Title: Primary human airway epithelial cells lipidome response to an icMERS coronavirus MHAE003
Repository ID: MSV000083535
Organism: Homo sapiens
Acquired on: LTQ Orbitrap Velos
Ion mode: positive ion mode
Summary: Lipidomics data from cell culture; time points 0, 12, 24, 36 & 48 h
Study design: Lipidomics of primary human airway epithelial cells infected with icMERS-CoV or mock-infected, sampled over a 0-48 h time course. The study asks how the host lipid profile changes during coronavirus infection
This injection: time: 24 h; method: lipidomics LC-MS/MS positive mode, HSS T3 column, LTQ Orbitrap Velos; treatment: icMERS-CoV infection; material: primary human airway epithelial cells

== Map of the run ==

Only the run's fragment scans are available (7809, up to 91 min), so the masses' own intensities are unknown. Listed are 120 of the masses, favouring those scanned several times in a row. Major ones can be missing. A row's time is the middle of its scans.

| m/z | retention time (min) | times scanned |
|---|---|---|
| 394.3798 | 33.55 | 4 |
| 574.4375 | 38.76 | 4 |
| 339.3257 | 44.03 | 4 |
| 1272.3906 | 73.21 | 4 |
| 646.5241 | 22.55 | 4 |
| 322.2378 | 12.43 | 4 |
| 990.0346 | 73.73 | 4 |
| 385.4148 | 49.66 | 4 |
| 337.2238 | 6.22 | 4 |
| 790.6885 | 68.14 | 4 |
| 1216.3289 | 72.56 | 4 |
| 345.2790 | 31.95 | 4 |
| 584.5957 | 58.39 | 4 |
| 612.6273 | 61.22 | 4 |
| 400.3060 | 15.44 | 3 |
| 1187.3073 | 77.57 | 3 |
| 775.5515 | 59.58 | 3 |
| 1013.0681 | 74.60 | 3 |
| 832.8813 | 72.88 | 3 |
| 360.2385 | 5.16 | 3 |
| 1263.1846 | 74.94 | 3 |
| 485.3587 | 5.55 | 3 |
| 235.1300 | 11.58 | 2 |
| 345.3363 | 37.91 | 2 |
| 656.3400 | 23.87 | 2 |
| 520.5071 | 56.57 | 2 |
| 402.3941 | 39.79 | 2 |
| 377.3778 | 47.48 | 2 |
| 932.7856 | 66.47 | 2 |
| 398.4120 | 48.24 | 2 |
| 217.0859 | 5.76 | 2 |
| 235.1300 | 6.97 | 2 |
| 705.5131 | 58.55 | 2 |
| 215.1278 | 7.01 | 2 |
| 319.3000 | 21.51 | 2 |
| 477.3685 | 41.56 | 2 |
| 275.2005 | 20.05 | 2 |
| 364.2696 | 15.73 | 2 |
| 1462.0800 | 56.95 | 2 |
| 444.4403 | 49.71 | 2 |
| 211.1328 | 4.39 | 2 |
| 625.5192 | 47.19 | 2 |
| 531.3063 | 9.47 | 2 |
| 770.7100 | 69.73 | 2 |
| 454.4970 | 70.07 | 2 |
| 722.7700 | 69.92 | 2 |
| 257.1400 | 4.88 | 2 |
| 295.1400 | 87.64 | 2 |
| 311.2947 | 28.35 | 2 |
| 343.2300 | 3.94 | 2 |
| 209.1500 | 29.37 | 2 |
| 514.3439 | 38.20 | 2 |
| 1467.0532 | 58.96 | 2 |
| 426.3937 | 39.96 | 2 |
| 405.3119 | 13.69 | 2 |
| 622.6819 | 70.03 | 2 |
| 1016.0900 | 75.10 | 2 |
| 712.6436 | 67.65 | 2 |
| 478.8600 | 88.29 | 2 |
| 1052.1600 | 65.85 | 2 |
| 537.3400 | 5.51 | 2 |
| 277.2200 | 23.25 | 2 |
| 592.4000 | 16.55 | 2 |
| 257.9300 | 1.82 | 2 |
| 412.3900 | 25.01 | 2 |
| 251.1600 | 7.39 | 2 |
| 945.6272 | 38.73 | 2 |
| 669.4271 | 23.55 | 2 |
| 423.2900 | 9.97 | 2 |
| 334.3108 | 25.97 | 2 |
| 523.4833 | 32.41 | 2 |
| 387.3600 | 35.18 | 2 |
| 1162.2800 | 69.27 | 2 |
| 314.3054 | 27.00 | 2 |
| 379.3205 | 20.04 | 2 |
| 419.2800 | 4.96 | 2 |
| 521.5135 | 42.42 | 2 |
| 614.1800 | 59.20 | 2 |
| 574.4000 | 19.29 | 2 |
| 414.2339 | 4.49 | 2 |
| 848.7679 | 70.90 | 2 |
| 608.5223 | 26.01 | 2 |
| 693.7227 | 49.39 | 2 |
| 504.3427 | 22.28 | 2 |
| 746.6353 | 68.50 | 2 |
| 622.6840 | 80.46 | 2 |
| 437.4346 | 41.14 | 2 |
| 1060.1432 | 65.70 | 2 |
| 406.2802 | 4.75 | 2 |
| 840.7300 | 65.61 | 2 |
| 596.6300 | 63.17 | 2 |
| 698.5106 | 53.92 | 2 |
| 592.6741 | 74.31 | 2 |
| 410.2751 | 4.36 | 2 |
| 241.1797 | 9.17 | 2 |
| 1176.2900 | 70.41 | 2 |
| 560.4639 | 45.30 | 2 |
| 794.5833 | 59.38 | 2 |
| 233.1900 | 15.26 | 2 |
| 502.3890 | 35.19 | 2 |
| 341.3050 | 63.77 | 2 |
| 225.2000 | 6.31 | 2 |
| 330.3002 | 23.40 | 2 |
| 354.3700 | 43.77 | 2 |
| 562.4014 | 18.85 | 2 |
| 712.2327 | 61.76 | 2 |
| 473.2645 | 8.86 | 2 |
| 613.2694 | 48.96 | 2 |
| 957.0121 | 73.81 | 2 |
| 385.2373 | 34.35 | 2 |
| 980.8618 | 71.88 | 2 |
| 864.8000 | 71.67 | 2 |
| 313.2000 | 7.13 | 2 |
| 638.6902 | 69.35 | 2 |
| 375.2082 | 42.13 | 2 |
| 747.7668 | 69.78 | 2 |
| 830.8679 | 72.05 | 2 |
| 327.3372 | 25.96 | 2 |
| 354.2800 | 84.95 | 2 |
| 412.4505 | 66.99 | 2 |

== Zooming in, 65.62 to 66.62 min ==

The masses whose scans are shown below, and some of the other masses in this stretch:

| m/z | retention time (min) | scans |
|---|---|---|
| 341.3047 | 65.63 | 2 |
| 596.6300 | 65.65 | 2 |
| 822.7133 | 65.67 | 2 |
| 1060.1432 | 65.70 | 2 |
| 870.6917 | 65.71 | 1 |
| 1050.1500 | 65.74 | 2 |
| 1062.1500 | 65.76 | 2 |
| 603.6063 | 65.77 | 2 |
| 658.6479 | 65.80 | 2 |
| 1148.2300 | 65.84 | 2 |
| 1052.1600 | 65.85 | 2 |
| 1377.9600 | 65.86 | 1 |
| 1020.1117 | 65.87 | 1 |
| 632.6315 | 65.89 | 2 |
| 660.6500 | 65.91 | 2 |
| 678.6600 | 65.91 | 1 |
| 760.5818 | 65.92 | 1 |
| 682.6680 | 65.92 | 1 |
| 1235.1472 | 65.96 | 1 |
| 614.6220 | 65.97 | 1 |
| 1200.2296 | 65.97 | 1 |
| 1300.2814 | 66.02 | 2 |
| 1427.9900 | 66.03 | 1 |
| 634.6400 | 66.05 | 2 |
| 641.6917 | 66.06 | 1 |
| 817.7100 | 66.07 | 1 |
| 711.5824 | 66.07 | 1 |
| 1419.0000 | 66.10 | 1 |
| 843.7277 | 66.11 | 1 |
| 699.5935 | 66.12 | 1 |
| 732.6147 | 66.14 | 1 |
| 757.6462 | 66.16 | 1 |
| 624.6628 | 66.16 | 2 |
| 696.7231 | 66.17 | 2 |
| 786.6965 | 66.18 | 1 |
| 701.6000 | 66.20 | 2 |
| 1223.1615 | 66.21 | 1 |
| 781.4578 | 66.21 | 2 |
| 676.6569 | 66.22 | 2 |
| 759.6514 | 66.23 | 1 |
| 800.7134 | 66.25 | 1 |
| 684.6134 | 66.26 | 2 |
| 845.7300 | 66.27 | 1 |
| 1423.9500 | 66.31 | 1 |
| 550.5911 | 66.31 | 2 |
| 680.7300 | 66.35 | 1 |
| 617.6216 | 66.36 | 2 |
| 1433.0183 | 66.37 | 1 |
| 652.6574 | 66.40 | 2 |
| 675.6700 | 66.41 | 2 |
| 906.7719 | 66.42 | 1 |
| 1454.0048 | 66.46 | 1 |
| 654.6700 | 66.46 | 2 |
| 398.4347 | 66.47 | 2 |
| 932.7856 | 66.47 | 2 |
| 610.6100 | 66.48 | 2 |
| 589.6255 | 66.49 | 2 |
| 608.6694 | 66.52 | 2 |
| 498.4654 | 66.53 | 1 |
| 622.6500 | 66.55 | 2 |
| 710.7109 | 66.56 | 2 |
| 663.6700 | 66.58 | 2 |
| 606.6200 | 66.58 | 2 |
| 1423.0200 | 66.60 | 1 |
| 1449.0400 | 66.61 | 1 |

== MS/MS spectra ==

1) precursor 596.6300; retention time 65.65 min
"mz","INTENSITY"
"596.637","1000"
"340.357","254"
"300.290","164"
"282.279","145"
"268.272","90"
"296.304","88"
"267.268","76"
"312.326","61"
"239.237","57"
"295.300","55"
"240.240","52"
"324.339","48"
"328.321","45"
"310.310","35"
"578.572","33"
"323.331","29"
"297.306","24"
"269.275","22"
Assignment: Reads as inorganic or metal-containing ion. This scan alone may not settle the call. Estimated probability 0.69.

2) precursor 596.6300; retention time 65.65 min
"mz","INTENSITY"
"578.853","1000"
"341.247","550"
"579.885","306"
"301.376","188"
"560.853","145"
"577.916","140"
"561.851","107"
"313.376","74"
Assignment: Reads as inorganic or metal-containing ion. This scan alone may not settle the call. Estimated probability 0.73.

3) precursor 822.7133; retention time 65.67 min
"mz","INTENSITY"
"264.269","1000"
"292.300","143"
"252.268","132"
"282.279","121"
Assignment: A weak lead: HexCer 44:1;O2, C50H97NO8, [M+H-H2O]+. Estimated probability 0.51.
Annotated peaks: 292.300: C20H38N+; 282.279: C18H36NO+; 264.269: C18H34N+; 252.268: C17H34N+

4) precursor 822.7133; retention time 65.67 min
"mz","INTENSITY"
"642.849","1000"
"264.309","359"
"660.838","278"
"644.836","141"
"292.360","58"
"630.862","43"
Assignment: Ion formula C50H96NO7+; adduct and structure open. This scan alone may not settle the call. Some main peaks are unassigned, so the spectrum may be mixed.

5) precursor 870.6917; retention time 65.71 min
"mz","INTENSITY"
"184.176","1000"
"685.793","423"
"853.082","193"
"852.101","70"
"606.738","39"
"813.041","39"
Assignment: Tentative composition C50H97NO8P+. This scan alone may not settle the call. Some main peaks are unassigned, so the spectrum may be mixed.

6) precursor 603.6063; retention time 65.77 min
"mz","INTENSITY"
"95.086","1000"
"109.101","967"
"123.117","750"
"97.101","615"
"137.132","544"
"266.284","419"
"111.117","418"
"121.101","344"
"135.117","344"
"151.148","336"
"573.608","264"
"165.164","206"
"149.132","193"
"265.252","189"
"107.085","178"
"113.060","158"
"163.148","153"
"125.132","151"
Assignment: Tentative formulas, best first: C41H79O2+ 0.90. Under C41H79O2+: assigned product ions: 265.252 C18H33O+, 165.164 C12H21+, 163.148 C12H19+, 151.148 C11H19+, 149.132 C11H17+, 137.132 C10H17+, 135.117 C10H15+, 125.132 C9H17+, 123.117 C9H15+, 121.101 C9H13+, 113.060 C6H9O2+, 111.117 C8H15+, 109.101 C8H13+, 107.085 C8H11+, 97.101 C7H13+, 95.086 C7H11+. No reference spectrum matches.

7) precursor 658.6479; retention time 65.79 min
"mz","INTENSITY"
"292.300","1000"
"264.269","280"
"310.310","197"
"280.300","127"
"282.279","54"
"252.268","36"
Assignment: Ion formula C44H84NO2+; adduct and structure open. Estimated probability 1.00. Likely class: Sphingolipids.
Annotated peaks: 310.310: C20H40NO+; 292.300: C20H38N+; 282.279: C18H36NO+; 280.300: C19H38N+; 264.269: C18H34N+

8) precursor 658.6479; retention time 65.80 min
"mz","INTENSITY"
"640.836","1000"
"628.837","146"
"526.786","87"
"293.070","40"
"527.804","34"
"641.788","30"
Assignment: Ion formula C44H84NO2+; adduct and structure open. This scan alone may not settle the call. Some main peaks are unassigned, so the spectrum may be mixed.

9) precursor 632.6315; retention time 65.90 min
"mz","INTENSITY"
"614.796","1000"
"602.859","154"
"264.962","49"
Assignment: Ion formula C42H82NO2+; adduct and structure open. This scan alone may not settle the call. Some main peaks are unassigned, so the spectrum may be mixed.

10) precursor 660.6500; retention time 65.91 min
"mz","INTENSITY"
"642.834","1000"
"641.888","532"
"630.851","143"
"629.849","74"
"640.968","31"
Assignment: Reads as inorganic or metal-containing ion. Estimated probability 0.80.

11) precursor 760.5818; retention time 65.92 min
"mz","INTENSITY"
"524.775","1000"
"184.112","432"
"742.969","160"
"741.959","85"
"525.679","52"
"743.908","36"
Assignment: Tentative composition C42H83NO8P+. Some main peaks are unassigned, so the spectrum may be mixed.

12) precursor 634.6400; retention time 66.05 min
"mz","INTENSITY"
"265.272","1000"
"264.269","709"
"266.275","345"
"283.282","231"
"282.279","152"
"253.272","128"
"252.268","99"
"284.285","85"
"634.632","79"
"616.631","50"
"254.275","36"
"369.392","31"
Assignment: Tentative composition C42H82NO2+. What was isolated is the M+2 isotope of that ion.

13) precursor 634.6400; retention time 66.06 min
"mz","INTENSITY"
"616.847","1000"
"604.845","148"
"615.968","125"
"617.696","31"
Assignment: Tentative composition C42H82NO2+. What was isolated is the M+2 isotope of that ion.

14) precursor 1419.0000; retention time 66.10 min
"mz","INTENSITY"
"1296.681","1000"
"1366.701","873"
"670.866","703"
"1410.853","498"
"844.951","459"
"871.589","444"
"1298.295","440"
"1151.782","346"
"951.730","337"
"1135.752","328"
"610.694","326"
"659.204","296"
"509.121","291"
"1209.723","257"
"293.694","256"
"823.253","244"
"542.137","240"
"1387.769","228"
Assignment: Tentative composition C77H146NO17P2+. Some main peaks are unassigned, so the spectrum may be mixed.

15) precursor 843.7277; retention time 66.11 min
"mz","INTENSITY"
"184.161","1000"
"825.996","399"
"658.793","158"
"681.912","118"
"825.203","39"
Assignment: Tentative composition C49H100N2O6P+. This scan alone may not settle the call. Some main peaks are unassigned, so the spectrum may be mixed.

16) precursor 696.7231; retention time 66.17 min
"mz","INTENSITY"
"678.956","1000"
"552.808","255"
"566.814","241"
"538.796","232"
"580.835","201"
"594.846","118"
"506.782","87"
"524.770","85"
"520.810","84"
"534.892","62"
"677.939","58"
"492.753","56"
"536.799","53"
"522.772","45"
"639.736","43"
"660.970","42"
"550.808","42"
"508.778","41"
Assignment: Reads as inorganic or metal-containing ion. This scan alone may not settle the call. Estimated probability 0.78.

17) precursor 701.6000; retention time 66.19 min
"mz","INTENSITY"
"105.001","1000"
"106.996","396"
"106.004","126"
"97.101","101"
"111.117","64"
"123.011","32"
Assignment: By mass alone: 111.117 C8H15+, 97.101 C7H13+. Formula: undetermined. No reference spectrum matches.

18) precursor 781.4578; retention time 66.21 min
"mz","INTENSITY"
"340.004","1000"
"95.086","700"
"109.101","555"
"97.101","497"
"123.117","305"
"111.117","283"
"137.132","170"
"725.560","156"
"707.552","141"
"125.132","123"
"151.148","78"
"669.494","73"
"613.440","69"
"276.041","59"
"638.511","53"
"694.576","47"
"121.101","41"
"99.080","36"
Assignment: By mass alone: 151.148 C11H19+, 137.132 C10H17+, 125.132 C9H17+, 123.117 C9H15+, 111.117 C8H15+, 109.101 C8H13+, 97.101 C7H13+, 95.086 C7H11+. Formula: undetermined. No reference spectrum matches.

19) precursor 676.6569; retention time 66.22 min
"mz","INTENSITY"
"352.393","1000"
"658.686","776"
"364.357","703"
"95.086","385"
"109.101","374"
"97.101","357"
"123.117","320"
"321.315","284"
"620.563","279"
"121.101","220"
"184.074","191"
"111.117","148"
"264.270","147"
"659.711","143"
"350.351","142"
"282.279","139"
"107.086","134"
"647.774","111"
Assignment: Ion C44H86NO3+, likely [M+H]+ of C44H85NO3; structure open. Estimated probability 0.92. Likely class: Sphingolipids.
Annotated peaks: 364.357: C24H46NO+; 352.393: C24H50N+; 321.315: C22H41O+; 282.279: C18H36NO+; 264.270: C18H34N+; 123.117: C9H15+; 121.101: C9H13+; 111.117: C8H15+; 109.101: C8H13+; 107.086: C8H11+; 97.101: C7H13+; 95.086: C7H11+

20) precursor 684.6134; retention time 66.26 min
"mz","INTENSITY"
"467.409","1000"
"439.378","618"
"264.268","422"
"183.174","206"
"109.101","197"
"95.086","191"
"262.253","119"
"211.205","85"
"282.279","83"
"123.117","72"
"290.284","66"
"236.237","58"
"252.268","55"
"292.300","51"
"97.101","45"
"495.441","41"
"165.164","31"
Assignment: Ion formula C41H82NO6+; adduct and structure open. Estimated probability 1.00. Likely class: Glycerolipids.
Annotated peaks: 495.441: C31H59O4+ (C10H23NO2 lost); 467.409: C29H55O4+; 439.378: C27H51O4+; 292.300: C20H38N+; 290.284: C20H36N+; 282.279: C18H36NO+; 264.268: C18H34N+; 262.253: C18H32N+; 252.268: C17H34N+; 236.237: C16H30N+; 211.205: C14H27O+; 183.174: C12H23O+; 123.117: C9H15+; 109.101: C8H13+; 97.101: C7H13+; 95.086: C7H11+

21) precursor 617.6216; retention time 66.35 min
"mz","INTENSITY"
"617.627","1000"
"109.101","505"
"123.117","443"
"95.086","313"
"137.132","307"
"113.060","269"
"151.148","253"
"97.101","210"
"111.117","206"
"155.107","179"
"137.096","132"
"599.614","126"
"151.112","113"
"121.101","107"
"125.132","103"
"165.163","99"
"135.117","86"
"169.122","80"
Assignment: Precursor ion composition C42H81O2+; no structure assigned.
Annotated peaks: 617.627: C42H81O2+ (precursor); 599.614: C42H79O+ (H2O lost); 169.122: C10H17O2+; 165.163: C12H21+; 155.107: C9H15O2+; 151.148: C11H19+; 151.112: C10H15O+; 137.132: C10H17+; 137.096: C9H13O+; 135.117: C10H15+; 125.132: C9H17+; 123.117: C9H15+; 121.101: C9H13+; 113.060: C6H9O2+; 111.117: C8H15+; 109.101: C8H13+; 97.101: C7H13+; 95.086: C7H11+

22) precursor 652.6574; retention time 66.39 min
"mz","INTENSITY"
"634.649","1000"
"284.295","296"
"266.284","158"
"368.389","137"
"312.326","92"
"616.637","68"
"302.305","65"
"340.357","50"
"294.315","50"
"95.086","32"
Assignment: Ion C42H86NO3+, likely [M+H]+ of C42H85NO3; structure open. Estimated probability 0.97. Likely class: Sphingolipids.
Annotated peaks: 634.649: C42H84NO2+ (H2O lost); 616.637: C42H82NO+ (2 H2O lost); 368.389: C24H50NO+; 340.357: C22H46NO+; 312.326: C20H42NO+; 302.305: C18H40NO2+; 294.315: C20H40N+; 284.295: C18H38NO+; 266.284: C18H36N+

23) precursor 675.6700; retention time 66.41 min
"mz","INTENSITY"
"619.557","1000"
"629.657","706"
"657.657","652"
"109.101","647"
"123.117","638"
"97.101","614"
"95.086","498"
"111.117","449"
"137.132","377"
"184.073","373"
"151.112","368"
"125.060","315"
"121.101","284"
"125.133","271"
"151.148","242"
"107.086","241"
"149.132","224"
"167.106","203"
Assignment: By mass alone: 151.148 C11H19+, 149.132 C11H17+, 137.132 C10H17+, 125.133 C9H17+, 123.117 C9H15+, 121.101 C9H13+, 111.117 C8H15+, 109.101 C8H13+, 107.086 C8H11+, 97.101 C7H13+, 95.086 C7H11+. Formula: undetermined. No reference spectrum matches.

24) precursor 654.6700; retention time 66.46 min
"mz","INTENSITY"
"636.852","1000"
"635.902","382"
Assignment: Tentative composition C42H86NO3+. What was isolated is the M+2 isotope of that ion.

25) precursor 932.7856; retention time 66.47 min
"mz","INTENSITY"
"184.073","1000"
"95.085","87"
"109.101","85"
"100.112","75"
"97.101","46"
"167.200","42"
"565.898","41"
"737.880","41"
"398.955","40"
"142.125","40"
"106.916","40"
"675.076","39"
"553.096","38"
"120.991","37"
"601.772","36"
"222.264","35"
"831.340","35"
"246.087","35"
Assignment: By mass alone: 109.101 C8H13+, 100.112 C6H14N+, 95.085 C7H11+. Formula: undetermined. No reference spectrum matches.

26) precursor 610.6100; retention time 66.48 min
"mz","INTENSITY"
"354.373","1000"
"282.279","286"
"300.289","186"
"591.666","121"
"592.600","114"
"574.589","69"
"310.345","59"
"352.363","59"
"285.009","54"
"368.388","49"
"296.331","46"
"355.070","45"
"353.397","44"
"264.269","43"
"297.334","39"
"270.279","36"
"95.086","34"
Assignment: Lipid Cer 39:0;O2 (C39H79NO3, [M+H]+); chains and positions are not fixed. Estimated probability 0.91.
Annotated peaks: 592.600: C39H78NO2+ (H2O lost); 574.589: C39H76NO+ (2 H2O lost); 368.388: C24H50NO+; 354.373: C23H48NO+; 310.345: C21H44N+; 300.289: C18H38NO2+; 296.331: C20H42N+; 282.279: C18H36NO+; 264.269: C18H34N+

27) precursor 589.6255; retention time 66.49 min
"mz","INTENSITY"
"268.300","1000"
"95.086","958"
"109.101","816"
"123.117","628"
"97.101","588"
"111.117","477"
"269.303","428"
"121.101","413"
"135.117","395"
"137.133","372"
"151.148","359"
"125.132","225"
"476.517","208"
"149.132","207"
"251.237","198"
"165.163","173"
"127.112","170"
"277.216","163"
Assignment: By mass alone: 165.163 C12H21+, 151.148 C11H19+, 149.132 C11H17+, 137.133 C10H17+, 135.117 C10H15+, 125.132 C9H17+, 123.117 C9H15+, 121.101 C9H13+, 111.117 C8H15+, 109.101 C8H13+, 97.101 C7H13+, 95.086 C7H11+. Formula: undetermined. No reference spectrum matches.

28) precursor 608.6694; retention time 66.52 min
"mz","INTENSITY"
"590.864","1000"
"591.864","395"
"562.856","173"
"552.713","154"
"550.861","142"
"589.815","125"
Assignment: Tentative composition C41H86NO+.

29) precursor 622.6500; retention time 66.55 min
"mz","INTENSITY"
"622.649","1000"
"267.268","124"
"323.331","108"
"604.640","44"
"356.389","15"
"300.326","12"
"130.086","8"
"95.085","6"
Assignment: Tentative composition C41H84NO2+. Estimated probability 0.86.
Annotated peaks: 622.649: C41H84NO2+ (precursor); 604.640: C41H82NO+ (H2O lost); 356.389: C23H50NO+; 323.331: C22H43O+; 300.326: C19H42NO+; 267.268: C18H35O+; 130.086: C6H12NO2+; 95.085: C7H11+

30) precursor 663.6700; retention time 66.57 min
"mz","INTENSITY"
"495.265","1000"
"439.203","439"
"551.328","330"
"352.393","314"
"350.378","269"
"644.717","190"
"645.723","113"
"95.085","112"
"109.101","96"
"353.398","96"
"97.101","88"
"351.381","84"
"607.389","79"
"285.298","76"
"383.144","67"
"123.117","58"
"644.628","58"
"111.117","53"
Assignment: Reads as inorganic or metal-containing ion. This scan alone may not settle the call. Estimated probability 0.78.

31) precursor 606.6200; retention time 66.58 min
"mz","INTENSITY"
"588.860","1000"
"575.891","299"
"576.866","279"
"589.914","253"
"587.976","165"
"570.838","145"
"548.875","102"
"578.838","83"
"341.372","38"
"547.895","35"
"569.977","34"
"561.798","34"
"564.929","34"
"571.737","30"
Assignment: Tentative composition C40H80NO2+. This scan alone may not settle the call.

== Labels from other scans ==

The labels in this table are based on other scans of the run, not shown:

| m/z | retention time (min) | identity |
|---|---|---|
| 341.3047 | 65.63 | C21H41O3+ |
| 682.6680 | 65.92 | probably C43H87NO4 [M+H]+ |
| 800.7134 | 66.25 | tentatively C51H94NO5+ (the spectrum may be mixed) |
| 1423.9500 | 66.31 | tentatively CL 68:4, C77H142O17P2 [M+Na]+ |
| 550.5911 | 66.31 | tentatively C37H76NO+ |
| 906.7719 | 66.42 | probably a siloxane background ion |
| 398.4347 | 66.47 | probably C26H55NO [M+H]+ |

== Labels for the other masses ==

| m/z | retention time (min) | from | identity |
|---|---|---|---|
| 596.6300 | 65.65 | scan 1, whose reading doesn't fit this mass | no label |
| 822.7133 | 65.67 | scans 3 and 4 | tentatively HexCer 44:1;O2, C50H97NO8 [M+H-H2O]+ |
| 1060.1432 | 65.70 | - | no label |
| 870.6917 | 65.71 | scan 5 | tentatively C50H97NO8P+ (the spectrum may be mixed) |
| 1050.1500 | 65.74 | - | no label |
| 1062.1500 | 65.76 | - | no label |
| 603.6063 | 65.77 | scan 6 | no label |
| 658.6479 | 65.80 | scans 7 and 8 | C44H84NO2+ |
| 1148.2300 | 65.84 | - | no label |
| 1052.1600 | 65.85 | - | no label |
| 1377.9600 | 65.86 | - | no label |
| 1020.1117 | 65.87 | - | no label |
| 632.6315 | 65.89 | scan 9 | probably C42H82NO2+ (the spectrum may be mixed) |
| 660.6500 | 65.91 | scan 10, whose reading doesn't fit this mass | no label |
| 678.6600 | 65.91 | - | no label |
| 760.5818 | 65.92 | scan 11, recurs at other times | tentatively C42H83NO8P+ (the spectrum may be mixed) (perhaps background, or a peak's tail) |
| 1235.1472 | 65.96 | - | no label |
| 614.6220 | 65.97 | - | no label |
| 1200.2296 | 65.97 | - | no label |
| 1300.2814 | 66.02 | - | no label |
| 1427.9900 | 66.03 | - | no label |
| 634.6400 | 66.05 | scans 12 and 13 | perhaps an isotope peak of C42H82NO2+ |
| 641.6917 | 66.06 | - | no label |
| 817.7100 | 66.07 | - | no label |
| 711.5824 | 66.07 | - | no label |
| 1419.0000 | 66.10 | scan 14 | tentatively C77H146NO17P2+ (the spectrum may be mixed) |
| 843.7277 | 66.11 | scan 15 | tentatively C49H100N2O6P+ (the spectrum may be mixed) |
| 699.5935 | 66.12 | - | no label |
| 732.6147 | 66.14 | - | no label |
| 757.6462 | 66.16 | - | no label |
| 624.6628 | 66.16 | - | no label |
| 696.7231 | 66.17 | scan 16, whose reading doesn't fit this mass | no label |
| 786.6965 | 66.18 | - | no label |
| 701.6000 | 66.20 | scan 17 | no label |
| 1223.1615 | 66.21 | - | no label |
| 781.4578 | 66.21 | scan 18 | no label |
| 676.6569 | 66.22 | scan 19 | probably C44H85NO3 [M+H]+ |
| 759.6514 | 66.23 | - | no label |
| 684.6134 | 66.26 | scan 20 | C41H82NO6+ |
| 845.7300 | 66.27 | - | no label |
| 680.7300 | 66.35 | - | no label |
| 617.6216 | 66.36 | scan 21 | C42H81O2+ |
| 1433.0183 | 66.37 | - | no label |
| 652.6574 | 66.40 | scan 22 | probably C42H85NO3 [M+H]+ |
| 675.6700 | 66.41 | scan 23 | no label |
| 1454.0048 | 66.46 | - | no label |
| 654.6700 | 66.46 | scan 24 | perhaps an isotope peak of C42H86NO3+ |
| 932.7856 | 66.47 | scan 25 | no label |
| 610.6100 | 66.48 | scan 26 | Cer 39:0;O2, C39H79NO3 [M+H]+ |
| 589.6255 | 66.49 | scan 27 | no label |
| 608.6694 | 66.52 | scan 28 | tentatively C41H86NO+ |
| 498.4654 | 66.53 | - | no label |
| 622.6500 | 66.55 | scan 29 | tentatively C41H84NO2+ |
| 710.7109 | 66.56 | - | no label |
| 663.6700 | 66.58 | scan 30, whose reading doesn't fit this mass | no label |
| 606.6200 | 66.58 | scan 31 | tentatively C40H80NO2+ |
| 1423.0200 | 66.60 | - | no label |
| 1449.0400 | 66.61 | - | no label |